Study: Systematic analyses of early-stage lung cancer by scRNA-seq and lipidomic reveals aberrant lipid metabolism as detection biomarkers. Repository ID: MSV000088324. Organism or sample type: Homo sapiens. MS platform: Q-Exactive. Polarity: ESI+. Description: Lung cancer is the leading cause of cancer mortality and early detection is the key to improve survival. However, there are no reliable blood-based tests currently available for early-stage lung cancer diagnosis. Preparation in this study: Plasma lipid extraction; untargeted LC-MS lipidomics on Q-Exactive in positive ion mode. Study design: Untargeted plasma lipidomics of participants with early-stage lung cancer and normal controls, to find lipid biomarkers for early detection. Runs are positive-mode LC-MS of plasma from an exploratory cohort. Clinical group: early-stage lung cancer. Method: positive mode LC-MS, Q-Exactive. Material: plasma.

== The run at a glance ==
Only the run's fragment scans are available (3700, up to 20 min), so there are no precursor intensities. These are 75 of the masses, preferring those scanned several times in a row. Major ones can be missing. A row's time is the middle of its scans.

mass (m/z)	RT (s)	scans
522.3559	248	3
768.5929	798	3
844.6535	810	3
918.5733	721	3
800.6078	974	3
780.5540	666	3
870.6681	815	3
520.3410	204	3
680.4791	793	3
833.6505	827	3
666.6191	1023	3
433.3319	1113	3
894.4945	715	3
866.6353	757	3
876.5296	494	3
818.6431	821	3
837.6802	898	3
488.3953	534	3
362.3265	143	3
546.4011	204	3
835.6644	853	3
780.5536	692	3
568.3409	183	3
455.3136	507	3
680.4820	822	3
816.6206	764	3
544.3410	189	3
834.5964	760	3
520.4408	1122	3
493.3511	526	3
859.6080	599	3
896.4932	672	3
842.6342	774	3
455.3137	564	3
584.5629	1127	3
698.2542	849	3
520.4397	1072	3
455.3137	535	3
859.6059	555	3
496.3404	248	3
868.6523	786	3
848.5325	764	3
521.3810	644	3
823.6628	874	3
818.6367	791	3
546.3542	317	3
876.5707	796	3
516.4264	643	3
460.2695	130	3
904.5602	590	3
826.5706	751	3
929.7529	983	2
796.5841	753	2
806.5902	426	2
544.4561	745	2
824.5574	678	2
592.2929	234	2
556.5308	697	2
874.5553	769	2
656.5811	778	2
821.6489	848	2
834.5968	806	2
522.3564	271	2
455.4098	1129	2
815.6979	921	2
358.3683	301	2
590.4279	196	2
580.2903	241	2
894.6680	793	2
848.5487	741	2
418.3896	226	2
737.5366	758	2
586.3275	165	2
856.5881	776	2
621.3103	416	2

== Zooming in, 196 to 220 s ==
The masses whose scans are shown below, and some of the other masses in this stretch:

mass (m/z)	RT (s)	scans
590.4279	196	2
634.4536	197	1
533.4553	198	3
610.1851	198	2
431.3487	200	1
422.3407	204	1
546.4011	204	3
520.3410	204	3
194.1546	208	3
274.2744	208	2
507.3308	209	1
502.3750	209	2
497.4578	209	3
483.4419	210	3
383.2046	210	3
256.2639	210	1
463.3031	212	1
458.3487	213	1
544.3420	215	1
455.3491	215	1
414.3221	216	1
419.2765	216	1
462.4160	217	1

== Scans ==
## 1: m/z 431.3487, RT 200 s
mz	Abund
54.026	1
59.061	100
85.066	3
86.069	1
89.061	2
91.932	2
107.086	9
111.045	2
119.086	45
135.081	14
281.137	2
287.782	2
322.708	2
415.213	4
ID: Ion formula probably C23H47N2O5+. Another ion of the same compound would help confirm this.
Peaks:
- 59.061: C2H7N2+
- 107.086: C8H11+
- 119.086: C9H11+
- 135.081: C9H11O+

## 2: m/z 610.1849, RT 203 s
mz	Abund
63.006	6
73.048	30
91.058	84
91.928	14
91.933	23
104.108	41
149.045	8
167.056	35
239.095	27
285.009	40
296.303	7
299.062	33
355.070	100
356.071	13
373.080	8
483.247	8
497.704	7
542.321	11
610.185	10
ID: Reads as siloxane background ion.

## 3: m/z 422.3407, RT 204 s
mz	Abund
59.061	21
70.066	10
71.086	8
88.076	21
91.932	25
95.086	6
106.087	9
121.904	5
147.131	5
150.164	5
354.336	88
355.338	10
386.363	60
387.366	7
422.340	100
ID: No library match. No formula scored well. Losses from the precursor: HCl to 386.363. Low-mass fragments fit 106.087 C4H12NO2+, 95.086 C7H11+, 88.076 C4H10NO+, 71.086 C5H11+, 70.066 C4H8N+, 59.061 C2H7N2+.

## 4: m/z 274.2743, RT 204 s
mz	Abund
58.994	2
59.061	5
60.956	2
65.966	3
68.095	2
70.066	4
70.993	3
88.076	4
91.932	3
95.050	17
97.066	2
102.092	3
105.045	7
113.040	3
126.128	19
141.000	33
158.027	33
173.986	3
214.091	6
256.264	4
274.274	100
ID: Composition C16H36NO2+; not identified further.

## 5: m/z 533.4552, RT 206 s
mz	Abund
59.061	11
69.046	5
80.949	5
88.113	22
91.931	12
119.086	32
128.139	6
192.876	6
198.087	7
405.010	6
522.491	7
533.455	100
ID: Composition C32H62NaO4+; not identified further. Another ion of the same compound would help confirm this.

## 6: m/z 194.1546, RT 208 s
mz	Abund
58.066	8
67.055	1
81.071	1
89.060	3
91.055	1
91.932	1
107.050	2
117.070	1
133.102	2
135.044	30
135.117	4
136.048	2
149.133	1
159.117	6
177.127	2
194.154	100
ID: Ion C12H20NO+, likely [M+H]+ of C12H19NO; structure open.

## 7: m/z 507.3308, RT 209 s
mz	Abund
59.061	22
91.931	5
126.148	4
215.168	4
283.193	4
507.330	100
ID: Composition C27H48NaO7+; not identified further. Another ion of the same compound would help confirm this.

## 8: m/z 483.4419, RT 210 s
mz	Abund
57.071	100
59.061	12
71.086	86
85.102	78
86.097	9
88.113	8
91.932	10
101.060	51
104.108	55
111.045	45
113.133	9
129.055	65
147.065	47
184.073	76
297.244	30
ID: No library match. No formula scored well. Low-mass fragments fit 113.133 C8H17+, 104.108 C5H14NO+, 88.113 C5H14N+, 86.097 C5H12N+, 85.102 C6H13+, 71.086 C5H11+, 59.061 C2H7N2+, 57.071 C4H9+.

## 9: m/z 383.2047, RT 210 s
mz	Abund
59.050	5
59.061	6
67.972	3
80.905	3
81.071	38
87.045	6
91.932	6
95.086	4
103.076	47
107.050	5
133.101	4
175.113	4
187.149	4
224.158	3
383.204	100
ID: Ion formula probably C16H27N6O5+. The call may need more than this one scan.
Peaks:
- 59.050: C3H7O+
- 59.061: C2H7N2+
- 81.071: C6H9+
- 87.045: C4H7O2+
- 95.086: C7H11+
- 103.076: C5H11O2+
- 107.050: C7H7O+
- 133.101: C10H13+
- 175.113: C12H15O+
- 383.204: C16H27N6O5+ precursor
Candidates for C16H26N6O5 [M+H]+, with the chance of each:
- PyroGlu-Pro-Arg, NC(N)=NCCCC(NC(=O)C1CCCN1C(=O)C1CCC(=O)N1)C(=O)O: 34%
- other: 66%

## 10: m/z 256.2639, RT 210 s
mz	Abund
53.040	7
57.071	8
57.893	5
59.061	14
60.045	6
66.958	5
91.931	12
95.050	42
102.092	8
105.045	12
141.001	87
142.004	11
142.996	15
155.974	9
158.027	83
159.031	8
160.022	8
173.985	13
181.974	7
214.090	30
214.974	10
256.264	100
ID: Ion formula probably C16H34NO+. Some main peaks are unassigned, so the spectrum may be mixed.

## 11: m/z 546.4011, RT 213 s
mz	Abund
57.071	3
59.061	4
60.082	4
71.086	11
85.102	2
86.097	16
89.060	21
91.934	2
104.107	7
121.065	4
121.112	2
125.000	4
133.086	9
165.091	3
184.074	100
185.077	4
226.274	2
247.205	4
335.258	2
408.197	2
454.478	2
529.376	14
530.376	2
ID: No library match. No formula scored well. Losses from the precursor: NH3 to 529.376. Low-mass fragments fit 104.107 C5H14NO+, 89.060 C4H9O2+, 86.097 C5H12N+, 71.086 C5H11+.

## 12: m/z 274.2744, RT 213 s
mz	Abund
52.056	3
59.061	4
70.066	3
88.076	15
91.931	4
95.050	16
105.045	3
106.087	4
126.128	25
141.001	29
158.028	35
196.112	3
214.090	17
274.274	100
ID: Composition C16H36NO2+; not identified further.

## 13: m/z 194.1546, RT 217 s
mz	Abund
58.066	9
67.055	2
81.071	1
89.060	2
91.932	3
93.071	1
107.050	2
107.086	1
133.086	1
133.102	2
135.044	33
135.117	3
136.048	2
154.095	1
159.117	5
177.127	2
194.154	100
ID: Ion C12H20NO+, likely [M+H]+ of C12H19NO; structure open.

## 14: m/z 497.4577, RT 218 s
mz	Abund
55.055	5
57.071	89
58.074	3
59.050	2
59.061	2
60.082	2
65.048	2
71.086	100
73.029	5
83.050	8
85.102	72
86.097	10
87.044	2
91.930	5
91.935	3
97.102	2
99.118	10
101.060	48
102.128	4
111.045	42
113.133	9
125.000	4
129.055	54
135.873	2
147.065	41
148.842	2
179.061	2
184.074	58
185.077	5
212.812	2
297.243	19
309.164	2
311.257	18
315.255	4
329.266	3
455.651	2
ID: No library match. No formula scored well. Low-mass fragments fit 113.133 C8H17+, 99.118 C7H15+, 86.097 C5H12N+, 85.102 C6H13+, 71.086 C5H11+, 57.071 C4H9+.

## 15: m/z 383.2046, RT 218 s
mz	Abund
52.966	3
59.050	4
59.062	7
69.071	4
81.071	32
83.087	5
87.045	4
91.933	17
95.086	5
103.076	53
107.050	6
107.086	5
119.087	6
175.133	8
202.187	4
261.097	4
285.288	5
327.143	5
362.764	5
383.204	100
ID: Ion formula probably C18H32NaO7+. The call may need more than this one scan.
Peaks:
- 59.050: C3H7O+
- 69.071: C5H9+
- 81.071: C6H9+
- 83.087: C6H11+
- 87.045: C4H7O2+
- 95.086: C7H11+
- 103.076: C5H11O2+
- 107.050: C7H7O+
- 107.086: C8H11+
- 119.087: C9H11+
- 175.133: C9H19O3+
- 327.143: C14H24NaO7+
- 383.204: C18H32NaO7+ precursor
Candidates for C18H32O7 [M+Na]+, with the chance of each:
- Tributyl citrate, CCCCOC(=O)CC(O)(CC(=O)OCCCC)C(=O)OCCCC: 32%
- tris(2-methylpropyl) 2-hydroxypropane-1,2,3-tricarboxylate, CC(C)COC(=O)CC(O)(CC(=O)OCC(C)C)C(=O)OCC(C)C: 5%
- dibutyl 2-(1-butylperoxyethenyl)-2-hydroxybutanedioate, C=C(OOCCCC)C(O)(CC(=O)OCCCC)C(=O)OCCCC: 5%
- other: 58%

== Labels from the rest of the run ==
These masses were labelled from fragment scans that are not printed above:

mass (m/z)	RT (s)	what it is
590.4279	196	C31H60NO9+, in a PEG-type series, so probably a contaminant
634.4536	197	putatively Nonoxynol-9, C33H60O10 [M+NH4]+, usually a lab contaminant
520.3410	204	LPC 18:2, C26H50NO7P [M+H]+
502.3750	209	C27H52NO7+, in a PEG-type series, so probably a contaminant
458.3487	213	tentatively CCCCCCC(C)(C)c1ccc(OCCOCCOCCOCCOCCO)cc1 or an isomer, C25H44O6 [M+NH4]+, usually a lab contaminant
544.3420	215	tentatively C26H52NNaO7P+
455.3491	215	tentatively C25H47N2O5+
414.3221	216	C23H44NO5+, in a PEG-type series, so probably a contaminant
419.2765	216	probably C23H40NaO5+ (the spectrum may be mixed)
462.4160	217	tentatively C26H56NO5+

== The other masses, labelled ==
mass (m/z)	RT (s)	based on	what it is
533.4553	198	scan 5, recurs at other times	probably C32H62NaO4+ (perhaps background, or a peak's tail)
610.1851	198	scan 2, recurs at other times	probably a siloxane background ion (perhaps background, or a peak's tail)
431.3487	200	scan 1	tentatively C23H47N2O5+
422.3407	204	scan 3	not assigned
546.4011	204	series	likely an ethoxylated polymer, in a series 44.026 Da apart in neutral mass
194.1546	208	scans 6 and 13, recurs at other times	probably C12H19NO [M+H]+ (perhaps background, or a peak's tail)
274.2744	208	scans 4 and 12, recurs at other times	probably C16H36NO2+ (perhaps background, or a peak's tail)
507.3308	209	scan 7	probably C27H48NaO7+
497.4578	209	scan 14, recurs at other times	not assigned (perhaps background, or a peak's tail)
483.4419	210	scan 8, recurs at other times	not assigned (perhaps background, or a peak's tail)
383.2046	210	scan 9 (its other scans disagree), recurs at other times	tentatively C16H27N6O5+ (perhaps background, or a peak's tail)
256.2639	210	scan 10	tentatively C16H34NO+ (the spectrum may be mixed)
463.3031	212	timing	probably [M+Na]+ of the molecule that gives 458.3487 (tentatively CCCCCCC(C)(C)c1ccc(OCCOCCOCCOCCOCCO)cc1 or an isomer), usually a lab contaminant

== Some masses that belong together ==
- At 213 s, 2 masses probably come from one molecule, tentatively CCCCCCC(C)(C)c1ccc(OCCOCCOCCOCCOCCO)cc1 or an isomer (C25H44O6), usually a lab contaminant: 458.3487 [M+NH4]+ and 463.3031 [M+Na]+.